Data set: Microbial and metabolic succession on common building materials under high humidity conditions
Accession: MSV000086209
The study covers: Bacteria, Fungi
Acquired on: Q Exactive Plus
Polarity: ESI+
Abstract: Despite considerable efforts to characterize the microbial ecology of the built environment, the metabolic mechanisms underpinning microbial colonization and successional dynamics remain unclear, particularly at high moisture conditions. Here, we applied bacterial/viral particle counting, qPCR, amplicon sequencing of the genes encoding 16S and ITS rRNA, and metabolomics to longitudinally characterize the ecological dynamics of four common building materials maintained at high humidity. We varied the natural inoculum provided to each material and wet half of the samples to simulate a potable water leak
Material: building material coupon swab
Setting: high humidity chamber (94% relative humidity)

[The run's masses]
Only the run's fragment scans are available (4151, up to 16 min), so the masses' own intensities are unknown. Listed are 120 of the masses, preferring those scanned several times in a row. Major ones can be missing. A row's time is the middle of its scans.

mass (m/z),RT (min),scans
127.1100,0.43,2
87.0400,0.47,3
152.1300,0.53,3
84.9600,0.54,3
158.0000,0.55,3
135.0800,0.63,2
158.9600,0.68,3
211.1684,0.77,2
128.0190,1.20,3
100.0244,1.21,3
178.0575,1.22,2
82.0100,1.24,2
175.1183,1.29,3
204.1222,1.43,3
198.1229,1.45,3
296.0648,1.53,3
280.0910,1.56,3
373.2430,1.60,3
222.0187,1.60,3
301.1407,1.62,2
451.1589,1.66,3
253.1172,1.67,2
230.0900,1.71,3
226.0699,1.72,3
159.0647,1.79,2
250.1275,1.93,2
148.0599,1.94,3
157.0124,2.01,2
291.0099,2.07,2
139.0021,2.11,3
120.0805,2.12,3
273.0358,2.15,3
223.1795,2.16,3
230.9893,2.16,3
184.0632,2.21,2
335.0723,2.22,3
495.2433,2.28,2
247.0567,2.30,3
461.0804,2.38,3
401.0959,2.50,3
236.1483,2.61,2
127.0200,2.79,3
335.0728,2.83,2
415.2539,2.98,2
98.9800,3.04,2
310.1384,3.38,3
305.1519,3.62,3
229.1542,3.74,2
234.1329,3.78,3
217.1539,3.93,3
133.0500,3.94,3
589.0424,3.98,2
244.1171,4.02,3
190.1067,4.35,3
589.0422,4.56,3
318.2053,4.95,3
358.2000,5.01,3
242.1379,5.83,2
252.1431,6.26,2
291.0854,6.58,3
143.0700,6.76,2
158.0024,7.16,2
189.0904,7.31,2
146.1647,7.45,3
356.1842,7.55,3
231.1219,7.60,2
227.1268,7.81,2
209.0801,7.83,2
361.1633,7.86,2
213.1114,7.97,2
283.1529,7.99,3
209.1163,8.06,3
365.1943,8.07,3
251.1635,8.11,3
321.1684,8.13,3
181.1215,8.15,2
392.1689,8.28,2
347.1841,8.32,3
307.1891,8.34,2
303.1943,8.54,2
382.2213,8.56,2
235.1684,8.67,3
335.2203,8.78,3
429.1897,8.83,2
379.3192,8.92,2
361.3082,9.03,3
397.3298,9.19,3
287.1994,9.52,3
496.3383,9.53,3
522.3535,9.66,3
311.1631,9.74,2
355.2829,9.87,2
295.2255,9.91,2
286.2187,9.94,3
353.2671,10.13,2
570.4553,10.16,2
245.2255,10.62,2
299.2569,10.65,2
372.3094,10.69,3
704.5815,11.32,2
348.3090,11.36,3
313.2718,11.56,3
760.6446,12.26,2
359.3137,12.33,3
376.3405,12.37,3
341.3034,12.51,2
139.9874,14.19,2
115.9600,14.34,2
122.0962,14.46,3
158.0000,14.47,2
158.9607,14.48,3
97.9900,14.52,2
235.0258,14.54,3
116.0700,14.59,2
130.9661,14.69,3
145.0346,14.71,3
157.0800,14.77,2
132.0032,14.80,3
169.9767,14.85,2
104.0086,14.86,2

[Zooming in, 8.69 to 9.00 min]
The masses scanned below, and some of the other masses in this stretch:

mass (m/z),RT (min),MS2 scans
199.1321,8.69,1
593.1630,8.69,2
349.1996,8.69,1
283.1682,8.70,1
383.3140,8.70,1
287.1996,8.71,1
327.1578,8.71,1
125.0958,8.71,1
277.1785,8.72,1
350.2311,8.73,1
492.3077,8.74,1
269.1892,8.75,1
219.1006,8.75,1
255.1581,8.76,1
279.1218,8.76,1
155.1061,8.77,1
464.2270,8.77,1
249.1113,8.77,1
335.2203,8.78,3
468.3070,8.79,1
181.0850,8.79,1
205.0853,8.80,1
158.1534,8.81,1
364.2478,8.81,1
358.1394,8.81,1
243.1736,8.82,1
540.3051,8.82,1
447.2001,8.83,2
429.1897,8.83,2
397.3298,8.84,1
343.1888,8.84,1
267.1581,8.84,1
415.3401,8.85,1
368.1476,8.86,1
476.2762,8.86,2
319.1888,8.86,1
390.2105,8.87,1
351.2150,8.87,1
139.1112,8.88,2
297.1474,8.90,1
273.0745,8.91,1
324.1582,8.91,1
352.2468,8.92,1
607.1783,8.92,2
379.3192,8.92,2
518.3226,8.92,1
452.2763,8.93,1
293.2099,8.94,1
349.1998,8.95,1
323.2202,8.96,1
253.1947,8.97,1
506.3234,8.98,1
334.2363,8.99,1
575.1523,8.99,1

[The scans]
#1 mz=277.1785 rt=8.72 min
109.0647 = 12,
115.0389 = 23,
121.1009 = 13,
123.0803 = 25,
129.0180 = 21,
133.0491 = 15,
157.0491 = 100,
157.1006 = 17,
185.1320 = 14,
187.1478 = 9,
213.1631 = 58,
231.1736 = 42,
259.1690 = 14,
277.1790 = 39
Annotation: Tentative composition C17H25O3+. Another ion of the same compound would help confirm this.
Peak assignments: 109.0647 = C7H9O+ | 115.0389 = C5H7O3+ | 121.1009 = C9H13+ | 123.0803 = C8H11O+ | 157.1006 = C12H13+ | 185.1320 = C14H17+ | 187.1478 = C14H19+ | 213.1631 = C16H21+ | 231.1736 = C16H23O+ | 259.1690 = C17H23O2+ | 277.1790 = C17H25O3+ precursor

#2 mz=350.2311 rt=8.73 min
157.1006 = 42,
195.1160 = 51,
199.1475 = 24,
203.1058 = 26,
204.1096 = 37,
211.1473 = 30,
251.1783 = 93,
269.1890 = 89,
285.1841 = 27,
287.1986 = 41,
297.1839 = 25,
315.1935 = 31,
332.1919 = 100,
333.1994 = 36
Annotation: C20H32NO4+; most likely C20H28O4 as [M+NH4]+. No structure assigned.
Peak assignments: 157.1006 = C12H13+ | 199.1475 = C15H19+ | 203.1058 = C13H15O2+ | 251.1783 = C19H23+ | 269.1890 = C19H25O+ | 285.1841 = C19H25O2+ | 297.1839 = C20H25O2+
Chance of each structure for C20H28O4 [M+NH4]+: CC(C)(O)c1ccc2c(c1)C(O)CC1C(C)(C(=O)O)CCCC21C: 0.18 | CC(C)(O)c1ccc2c(c1)CCC1C(C)(C(=O)O)CCC(O)C21C: 0.03 | something else: 0.79

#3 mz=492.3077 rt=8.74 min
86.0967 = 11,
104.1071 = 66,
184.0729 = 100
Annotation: Level 3: LPC 16:2 | C24H46NO7P | [M+H]+. Double-bond position and branching are not determined.
Peak assignments: 86.0967 = C5H12N+ | 104.1071 = C5H14NO+ | 184.0729 = C5H15NO4P+

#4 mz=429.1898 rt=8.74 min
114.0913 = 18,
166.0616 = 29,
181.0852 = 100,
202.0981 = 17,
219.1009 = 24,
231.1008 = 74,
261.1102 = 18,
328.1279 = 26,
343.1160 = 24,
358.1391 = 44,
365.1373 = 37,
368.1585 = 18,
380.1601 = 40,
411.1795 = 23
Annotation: Tentatively epiyangambin, COc1cc(C2OCC3C(c4cc(OC)c(OC)c(OC)c4)OCC23)cc(OC)c1OC (C24H30O8, [M+H-H2O]+).
Peak assignments: 166.0616 = C9H10O3+• | 181.0852 = C10H13O3+ | 202.0981 = C13H14O2+• | 219.1009 = C13H15O3+ | 231.1008 = C14H15O3+ | 343.1160 = C19H19O6+ | 365.1373 = C22H21O5+ | 380.1601 = C23H24O5+• | 411.1795 = C24H27O6+
Chance of each structure for C24H30O8 [M+H-H2O]+: epiyangambin, COc1cc(C2OCC3C(c4cc(OC)c(OC)c(OC)c4)OCC23)cc(OC)c1OC: 0.63 | COc1cc(C2c3c(cc(OC)c(OC)c3OC)C(O)C3COCC23)cc(OC)c1OC: 0.04 | something else: 0.33

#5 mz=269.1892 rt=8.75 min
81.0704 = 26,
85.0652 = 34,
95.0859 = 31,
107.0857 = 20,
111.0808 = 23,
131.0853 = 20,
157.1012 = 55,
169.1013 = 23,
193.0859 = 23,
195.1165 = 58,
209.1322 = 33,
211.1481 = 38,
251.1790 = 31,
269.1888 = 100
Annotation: The ion is C19H25O+.
Peak assignments: 81.0704 = C6H9+ | 85.0652 = C5H9O+ | 95.0859 = C7H11+ | 107.0857 = C8H11+ | 111.0808 = C7H11O+ | 131.0853 = C10H11+ | 157.1012 = C12H13+ | 169.1013 = C13H13+ | 195.1165 = C15H15+ | 209.1322 = C16H17+ | 211.1481 = C16H19+ | 251.1790 = C19H23+ | 269.1888 = C19H25O+ precursor

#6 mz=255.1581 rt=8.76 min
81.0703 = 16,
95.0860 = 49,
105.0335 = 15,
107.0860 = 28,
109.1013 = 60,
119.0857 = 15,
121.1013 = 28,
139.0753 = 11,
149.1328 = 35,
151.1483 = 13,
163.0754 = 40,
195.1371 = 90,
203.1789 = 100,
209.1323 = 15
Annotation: Tentative composition C14H23O4+. A better scan would help confirm this.
Peak assignments: 81.0703 = C6H9+ | 95.0860 = C7H11+ | 105.0335 = C7H5O+ | 107.0860 = C8H11+ | 109.1013 = C8H13+ | 119.0857 = C9H11+ | 121.1013 = C9H13+ | 139.0753 = C8H11O2+ | 149.1328 = C11H17+ | 151.1483 = C11H19+ | 195.1371 = C12H19O2+

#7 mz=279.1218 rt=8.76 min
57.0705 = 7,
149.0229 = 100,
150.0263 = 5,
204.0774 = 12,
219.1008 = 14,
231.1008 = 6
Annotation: C15H19O5+; most likely C15H18O5 as [M+H]+. No structure assigned. Class: Benzene and substituted derivatives.
Peak assignments: 57.0705 = C4H9+ | 149.0229 = C8H5O3+ | 204.0774 = C12H12O3+• | 219.1008 = C13H15O3+ | 231.1008 = C14H15O3+

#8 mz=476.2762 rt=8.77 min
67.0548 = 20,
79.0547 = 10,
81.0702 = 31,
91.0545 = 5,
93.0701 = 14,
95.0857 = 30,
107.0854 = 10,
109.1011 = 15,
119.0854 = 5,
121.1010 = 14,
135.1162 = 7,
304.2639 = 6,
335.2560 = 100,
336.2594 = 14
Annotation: Fragments are those of a lysophosphatidylethanolamine. Mass fits LPE 18:3, C23H42NO7P, as [M+H]+. The chain is known only by its carbons and double bonds.
Peak assignments: 67.0548 = C5H7+ | 79.0547 = C6H7+ | 81.0702 = C6H9+ | 91.0545 = C7H7+ | 93.0701 = C7H9+ | 95.0857 = C7H11+ | 107.0854 = C8H11+ | 109.1011 = C8H13+ | 119.0854 = C9H11+ | 121.1010 = C9H13+ | 135.1162 = C10H15+ | 304.2639 = C20H34NO+

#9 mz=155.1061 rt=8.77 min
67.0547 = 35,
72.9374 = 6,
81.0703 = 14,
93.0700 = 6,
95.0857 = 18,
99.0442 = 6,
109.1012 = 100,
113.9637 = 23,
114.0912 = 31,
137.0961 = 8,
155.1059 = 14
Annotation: C9H15O2+; most likely C9H14O2 as [M+H]+. No structure assigned.
Peak assignments: 67.0547 = C5H7+ | 81.0703 = C6H9+ | 93.0700 = C7H9+ | 95.0857 = C7H11+ | 99.0442 = C5H7O2+ | 109.1012 = C8H13+ | 137.0961 = C9H13O+ | 155.1059 = C9H15O2+ precursor
Chance of each structure for C9H14O2 [M+H]+: 5-pent-1-enyloxolan-2-one, CCCC=CC1CCC(=O)O1: 0.14 | something else: 0.86

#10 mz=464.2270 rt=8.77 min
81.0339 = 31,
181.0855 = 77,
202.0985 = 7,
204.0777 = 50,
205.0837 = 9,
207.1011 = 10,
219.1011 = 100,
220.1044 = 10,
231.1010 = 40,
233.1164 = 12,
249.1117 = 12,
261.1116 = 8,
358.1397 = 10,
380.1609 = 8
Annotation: Elutes with scan 4, and the two masses fit one molecule, C24H30O8, as [M+H-H2O]+ there and [M+NH4]+ here. Neutral formula C24H30O8 ([M+NH4]+); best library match epiyangambin, SMILES COc1cc(C2OCC3C(c4cc(OC)c(OC)c(OC)c4)OCC23)cc(OC)c1OC. Belongs to Furanoid lignans.
Peak assignments: 81.0339 = C5H5O+ | 181.0855 = C10H13O3+ | 204.0777 = C12H12O3+• | 207.1011 = C12H15O3+ | 219.1011 = C13H15O3+ | 231.1010 = C14H15O3+ | 233.1164 = C14H17O3+ | 249.1117 = C14H17O4+ | 261.1116 = C15H17O4+

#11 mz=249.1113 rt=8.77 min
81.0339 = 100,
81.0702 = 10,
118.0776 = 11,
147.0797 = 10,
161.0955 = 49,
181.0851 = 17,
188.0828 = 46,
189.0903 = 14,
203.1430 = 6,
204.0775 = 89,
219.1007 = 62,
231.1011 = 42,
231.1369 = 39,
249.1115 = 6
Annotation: C14H17O4+; most likely C14H16O4 as [M+H]+. No structure assigned.
Peak assignments: 81.0339 = C5H5O+ | 81.0702 = C6H9+ | 118.0776 = C9H10+• | 147.0797 = C10H11O+ | 161.0955 = C11H13O+ | 181.0851 = C10H13O3+ | 188.0828 = C12H12O2+• | 189.0903 = C12H13O2+ | 204.0775 = C12H12O3+• | 219.1007 = C13H15O3+ | 231.1011 = C14H15O3+ | 249.1115 = C14H17O4+ precursor

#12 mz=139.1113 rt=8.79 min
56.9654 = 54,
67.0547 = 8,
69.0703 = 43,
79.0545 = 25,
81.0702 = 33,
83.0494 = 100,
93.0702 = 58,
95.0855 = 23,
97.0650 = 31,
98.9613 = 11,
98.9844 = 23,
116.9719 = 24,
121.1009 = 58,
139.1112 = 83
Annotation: The ion is C9H15O+.
Peak assignments: 67.0547 = C5H7+ | 69.0703 = C5H9+ | 79.0545 = C6H7+ | 81.0702 = C6H9+ | 83.0494 = C5H7O+ | 93.0702 = C7H9+ | 95.0855 = C7H11+ | 97.0650 = C6H9O+ | 121.1009 = C9H13+ | 139.1112 = C9H15O+ precursor

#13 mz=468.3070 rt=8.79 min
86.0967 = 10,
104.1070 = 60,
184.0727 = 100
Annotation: Level 3: LPC 14:0 | C22H46NO7P | [M+H]+. The spectrum gives chain length, not branching or attachment site.
Peak assignments: 86.0967 = C5H12N+ | 104.1070 = C5H14NO+ | 184.0727 = C5H15NO4P+

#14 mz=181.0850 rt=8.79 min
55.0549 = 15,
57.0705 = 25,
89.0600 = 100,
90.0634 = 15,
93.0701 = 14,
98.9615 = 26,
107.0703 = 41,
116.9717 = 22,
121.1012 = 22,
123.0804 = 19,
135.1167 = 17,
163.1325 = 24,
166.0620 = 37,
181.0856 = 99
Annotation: The ion is C10H13O3+.
Peak assignments: 55.0549 = C4H7+ | 57.0705 = C4H9+ | 89.0600 = C4H9O2+ | 93.0701 = C7H9+ | 123.0804 = C8H11O+ | 166.0620 = C9H10O3+• | 181.0856 = C10H13O3+ precursor

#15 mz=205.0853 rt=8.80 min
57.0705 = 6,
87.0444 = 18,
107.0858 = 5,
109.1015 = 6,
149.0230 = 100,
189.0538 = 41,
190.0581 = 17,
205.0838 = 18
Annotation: The ion is C12H13O3+. Class: Benzene and substituted derivatives.
Peak assignments: 57.0705 = C4H9+ | 87.0444 = C4H7O2+ | 107.0858 = C8H11+ | 149.0230 = C8H5O3+ | 189.0538 = C11H9O3+ | 205.0838 = C12H13O3+ precursor

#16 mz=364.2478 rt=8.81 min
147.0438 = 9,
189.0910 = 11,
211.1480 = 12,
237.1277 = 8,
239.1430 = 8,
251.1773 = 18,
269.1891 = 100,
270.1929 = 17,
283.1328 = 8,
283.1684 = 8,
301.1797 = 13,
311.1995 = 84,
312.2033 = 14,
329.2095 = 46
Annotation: C21H34NO4+; most likely C21H30O4 as [M+NH4]+. No structure assigned. Class: Prenol lipids.
Peak assignments: 147.0438 = C9H7O2+ | 189.0910 = C12H13O2+ | 269.1891 = C19H25O+ | 283.1684 = C19H23O2+ | 301.1797 = C19H25O3+ | 311.1995 = C21H27O2+ | 329.2095 = C21H29O3+
Chance of each structure for C21H30O4 [M+NH4]+: Methyl 7,15-dihydroxydehydroabietate, COC(=O)C1(C)CCCC2(C)c3ccc(C(C)(C)O)cc3C(O)CC12: 0.15 | something else: 0.85

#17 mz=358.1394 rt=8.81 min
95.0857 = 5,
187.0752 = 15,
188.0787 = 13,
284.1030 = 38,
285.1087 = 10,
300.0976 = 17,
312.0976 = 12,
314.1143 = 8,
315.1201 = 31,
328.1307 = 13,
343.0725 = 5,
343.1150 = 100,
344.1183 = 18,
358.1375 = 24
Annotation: Mass differences fit CH2O to 328.1307, C2H6O to 312.0976. Formula candidates: C18H20N3O5+, score 0.14.

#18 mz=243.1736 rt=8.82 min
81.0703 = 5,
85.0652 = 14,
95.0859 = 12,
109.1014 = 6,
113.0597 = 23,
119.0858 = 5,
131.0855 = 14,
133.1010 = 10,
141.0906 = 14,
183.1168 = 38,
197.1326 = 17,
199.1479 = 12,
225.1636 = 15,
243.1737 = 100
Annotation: The ion is C17H23O+.
Peak assignments: 81.0703 = C6H9+ | 85.0652 = C5H9O+ | 95.0859 = C7H11+ | 109.1014 = C8H13+ | 119.0858 = C9H11+ | 131.0855 = C10H11+ | 133.1010 = C10H13+ | 183.1168 = C14H15+ | 197.1326 = C15H17+ | 199.1479 = C15H19+ | 225.1636 = C17H21+ | 243.1737 = C17H23O+ precursor

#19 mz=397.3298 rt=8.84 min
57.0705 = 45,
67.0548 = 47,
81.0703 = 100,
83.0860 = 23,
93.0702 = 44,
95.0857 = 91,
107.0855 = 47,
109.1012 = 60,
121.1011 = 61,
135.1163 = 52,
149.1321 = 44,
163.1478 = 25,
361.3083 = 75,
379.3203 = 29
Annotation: The ion is C24H45O4+.
Peak assignments: 57.0705 = C4H9+ | 67.0548 = C5H7+ | 81.0703 = C6H9+ | 83.0860 = C6H11+ | 93.0702 = C7H9+ | 95.0857 = C7H11+ | 107.0855 = C8H11+ | 109.1012 = C8H13+ | 121.1011 = C9H13+ | 135.1163 = C10H15+ | 149.1321 = C11H17+ | 163.1478 = C12H19+ | 361.3083 = C24H41O2+ | 379.3203 = C24H43O3+

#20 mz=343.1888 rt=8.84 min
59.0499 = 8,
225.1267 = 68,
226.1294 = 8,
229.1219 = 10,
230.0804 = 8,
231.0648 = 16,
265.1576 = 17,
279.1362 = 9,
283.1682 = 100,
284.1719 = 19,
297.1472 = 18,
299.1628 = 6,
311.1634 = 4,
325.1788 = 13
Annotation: The ion is C21H27O4+. Class: Prenol lipids.
Peak assignments: 59.0499 = C3H7O+ | 225.1267 = C16H17O+ | 229.1219 = C15H17O2+ | 231.0648 = C13H11O4+ | 265.1576 = C19H21O+ | 283.1682 = C19H23O2+ | 297.1472 = C19H21O3+ | 299.1628 = C19H23O3+ | 311.1634 = C20H23O3+ | 325.1788 = C21H25O3+

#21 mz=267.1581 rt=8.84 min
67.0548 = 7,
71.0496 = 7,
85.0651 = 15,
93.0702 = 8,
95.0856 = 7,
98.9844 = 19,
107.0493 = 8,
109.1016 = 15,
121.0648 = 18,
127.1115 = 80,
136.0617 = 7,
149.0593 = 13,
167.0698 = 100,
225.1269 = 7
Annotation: The ion is C15H23O4+.
Peak assignments: 67.0548 = C5H7+ | 71.0496 = C4H7O+ | 85.0651 = C5H9O+ | 93.0702 = C7H9+ | 95.0856 = C7H11+ | 107.0493 = C7H7O+ | 109.1016 = C8H13+ | 121.0648 = C8H9O+ | 127.1115 = C8H15O+ | 149.0593 = C9H9O2+ | 167.0698 = C9H11O3+

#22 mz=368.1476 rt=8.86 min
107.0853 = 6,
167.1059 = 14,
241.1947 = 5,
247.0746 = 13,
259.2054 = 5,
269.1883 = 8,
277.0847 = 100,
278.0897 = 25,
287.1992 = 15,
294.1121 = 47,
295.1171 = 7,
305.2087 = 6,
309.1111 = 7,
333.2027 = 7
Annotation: C21H22NO5+; most likely C21H21NO5 as [M+H]+. No structure assigned. Class: Aporphines.
Peak assignments: 107.0853 = C8H11+ | 167.1059 = C10H15O2+ | 247.0746 = C17H11O2+ | 277.0847 = C18H13O3+ | 294.1121 = C18H16NO3+ | 309.1111 = C19H17O4+

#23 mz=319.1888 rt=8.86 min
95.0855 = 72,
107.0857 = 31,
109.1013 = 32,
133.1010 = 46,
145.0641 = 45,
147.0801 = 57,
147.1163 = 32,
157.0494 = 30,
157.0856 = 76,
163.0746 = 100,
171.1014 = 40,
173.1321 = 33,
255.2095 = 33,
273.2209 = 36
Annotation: The ion is C19H27O4+.
Peak assignments: 95.0855 = C7H11+ | 107.0857 = C8H11+ | 109.1013 = C8H13+ | 133.1010 = C10H13+ | 145.0641 = C10H9O+ | 147.0801 = C10H11O+ | 147.1163 = C11H15+ | 157.0494 = C7H9O4+ | 157.0856 = C8H13O3+ | 163.0746 = C10H11O2+ | 171.1014 = C9H15O3+ | 173.1321 = C13H17+

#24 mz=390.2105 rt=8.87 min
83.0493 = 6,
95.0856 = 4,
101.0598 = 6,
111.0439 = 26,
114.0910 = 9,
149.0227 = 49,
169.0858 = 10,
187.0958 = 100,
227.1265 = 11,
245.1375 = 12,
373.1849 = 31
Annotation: The ion is C18H32NO8+.
Peak assignments: 83.0493 = C5H7O+ | 95.0856 = C7H11+ | 101.0598 = C5H9O2+ | 111.0439 = C6H7O2+ | 149.0227 = C8H5O3+ | 169.0858 = C9H13O3+ | 187.0958 = C9H15O4+ | 245.1375 = C12H21O5+ | 373.1849 = C18H29O8+

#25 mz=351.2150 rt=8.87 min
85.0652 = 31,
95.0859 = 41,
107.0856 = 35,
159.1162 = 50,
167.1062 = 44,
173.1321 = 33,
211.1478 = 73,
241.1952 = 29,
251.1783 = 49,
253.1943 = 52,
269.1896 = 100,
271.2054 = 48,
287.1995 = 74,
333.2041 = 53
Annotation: The ion is C20H31O5+.
Peak assignments: 85.0652 = C5H9O+ | 95.0859 = C7H11+ | 107.0856 = C8H11+ | 159.1162 = C12H15+ | 167.1062 = C10H15O2+ | 173.1321 = C13H17+ | 241.1952 = C18H25+ | 251.1783 = C19H23+ | 253.1943 = C19H25+ | 269.1896 = C19H25O+ | 271.2054 = C19H27O+ | 287.1995 = C19H27O2+

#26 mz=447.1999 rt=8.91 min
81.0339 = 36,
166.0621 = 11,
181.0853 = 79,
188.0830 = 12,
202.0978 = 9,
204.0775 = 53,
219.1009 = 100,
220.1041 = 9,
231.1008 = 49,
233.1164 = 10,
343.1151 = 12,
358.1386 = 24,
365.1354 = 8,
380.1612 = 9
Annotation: Elutes with scan 10, and the two masses fit one molecule, C24H30O8, as [M+NH4]+ there and [M+H]+ here. C24H30O8, seen as [M+H]+. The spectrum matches epiyangambin, COc1cc(C2OCC3C(c4cc(OC)c(OC)c(OC)c4)OCC23)cc(OC)c1OC (MSI level 2). Class: Lignans, neolignans and related compounds / Furanoid lignans.
Peak assignments: 81.0339 = C5H5O+ | 166.0621 = C9H10O3+• | 181.0853 = C10H13O3+ | 188.0830 = C12H12O2+• | 204.0775 = C12H12O3+• | 219.1009 = C13H15O3+ | 231.1008 = C14H15O3+ | 233.1164 = C14H17O3+

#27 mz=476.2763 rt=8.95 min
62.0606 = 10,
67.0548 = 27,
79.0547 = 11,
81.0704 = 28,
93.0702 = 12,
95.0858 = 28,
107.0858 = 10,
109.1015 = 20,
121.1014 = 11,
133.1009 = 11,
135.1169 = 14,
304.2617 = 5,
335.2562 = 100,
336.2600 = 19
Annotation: [M+H]+ of LPE 18:3, C23H42NO7P (rule-based lipid annotation). The chain is known only by its carbons and double bonds.
Peak assignments: 62.0606 = C2H8NO+ | 67.0548 = C5H7+ | 79.0547 = C6H7+ | 81.0704 = C6H9+ | 93.0702 = C7H9+ | 95.0858 = C7H11+ | 107.0858 = C8H11+ | 109.1015 = C8H13+ | 121.1014 = C9H13+ | 133.1009 = C10H13+ | 135.1169 = C10H15+

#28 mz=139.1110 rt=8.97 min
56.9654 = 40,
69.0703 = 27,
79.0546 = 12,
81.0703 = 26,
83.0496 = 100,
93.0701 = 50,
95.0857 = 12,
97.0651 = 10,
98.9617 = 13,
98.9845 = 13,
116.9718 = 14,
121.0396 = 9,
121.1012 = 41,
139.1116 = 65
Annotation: The ion is C9H15O+.
Peak assignments: 69.0703 = C5H9+ | 79.0546 = C6H7+ | 81.0703 = C6H9+ | 83.0496 = C5H7O+ | 93.0701 = C7H9+ | 95.0857 = C7H11+ | 97.0651 = C6H9O+ | 121.1012 = C9H13+ | 139.1116 = C9H15O+ precursor

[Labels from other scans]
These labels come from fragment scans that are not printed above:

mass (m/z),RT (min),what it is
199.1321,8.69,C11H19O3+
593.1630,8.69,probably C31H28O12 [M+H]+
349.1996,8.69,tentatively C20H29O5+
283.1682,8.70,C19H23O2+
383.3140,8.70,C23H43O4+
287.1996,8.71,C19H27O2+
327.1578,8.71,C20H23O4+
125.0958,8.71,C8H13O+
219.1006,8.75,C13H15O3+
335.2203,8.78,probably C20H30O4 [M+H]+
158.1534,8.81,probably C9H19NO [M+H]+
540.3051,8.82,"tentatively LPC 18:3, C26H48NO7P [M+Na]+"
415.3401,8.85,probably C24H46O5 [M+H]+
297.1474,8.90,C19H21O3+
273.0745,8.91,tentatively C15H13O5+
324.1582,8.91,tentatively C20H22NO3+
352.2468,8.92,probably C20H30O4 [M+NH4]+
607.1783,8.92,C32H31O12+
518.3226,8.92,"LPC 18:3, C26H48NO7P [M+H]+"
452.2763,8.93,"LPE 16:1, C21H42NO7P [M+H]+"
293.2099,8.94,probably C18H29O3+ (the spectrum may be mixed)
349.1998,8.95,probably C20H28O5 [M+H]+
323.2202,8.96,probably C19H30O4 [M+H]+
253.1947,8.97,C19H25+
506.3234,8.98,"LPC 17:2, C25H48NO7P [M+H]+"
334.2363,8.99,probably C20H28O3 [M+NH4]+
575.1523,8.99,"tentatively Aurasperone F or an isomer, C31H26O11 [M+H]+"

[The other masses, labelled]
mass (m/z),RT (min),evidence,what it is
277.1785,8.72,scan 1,tentatively C17H25O3+
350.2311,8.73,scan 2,probably C20H28O4 [M+NH4]+
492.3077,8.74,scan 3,"LPC 16:2, C24H46NO7P [M+H]+"
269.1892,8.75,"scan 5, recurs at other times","C19H25O+ (perhaps background, or a peak's tail)"
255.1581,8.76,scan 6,tentatively C14H23O4+
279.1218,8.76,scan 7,probably C15H18O5 [M+H]+
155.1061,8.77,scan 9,probably C9H14O2 [M+H]+
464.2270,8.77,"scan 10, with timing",probably [M+NH4]+ of the molecule that gives 447.2001 (putatively epiyangambin)
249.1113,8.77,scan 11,probably C14H16O4 [M+H]+
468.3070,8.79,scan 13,"LPC 14:0, C22H46NO7P [M+H]+"
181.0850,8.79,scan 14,C10H13O3+
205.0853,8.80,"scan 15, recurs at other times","C12H13O3+ (perhaps background, or a peak's tail)"
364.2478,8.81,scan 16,probably C21H30O4 [M+NH4]+
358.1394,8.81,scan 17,no label
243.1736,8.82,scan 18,C17H23O+
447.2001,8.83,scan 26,"putatively epiyangambin, C24H30O8 [M+H]+"
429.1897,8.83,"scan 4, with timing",probably [M+H-H2O]+ of the molecule that gives 447.2001 (putatively epiyangambin)
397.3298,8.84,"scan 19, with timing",probably [M+H-H2O]+ of the molecule that gives 415.3401 (C24H46O5)
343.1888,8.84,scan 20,C21H27O4+
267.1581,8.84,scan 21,C15H23O4+
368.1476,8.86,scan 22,probably C21H21NO5 [M+H]+
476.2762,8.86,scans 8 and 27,"LPE 18:3, C23H42NO7P [M+H]+"
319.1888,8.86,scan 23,C19H27O4+
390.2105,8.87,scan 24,C18H32NO8+
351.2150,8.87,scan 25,C20H31O5+
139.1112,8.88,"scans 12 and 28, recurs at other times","C9H15O+ (perhaps background, or a peak's tail)"
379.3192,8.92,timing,probably [M+H-2H2O]+ of the molecule that gives 415.3401 (C24H46O5)

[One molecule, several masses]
- At 8.83 min, 3 masses probably come from one molecule, putatively epiyangambin (C24H30O8): 447.2001 [M+H]+, 464.2270 [M+NH4]+ and 429.1897 [M+H-H2O]+.
- At 8.85 min, 3 masses probably come from one molecule, C24H46O5: 415.3401 [M+H]+, 397.3298 [M+H-H2O]+ and 379.3192 [M+H-2H2O]+.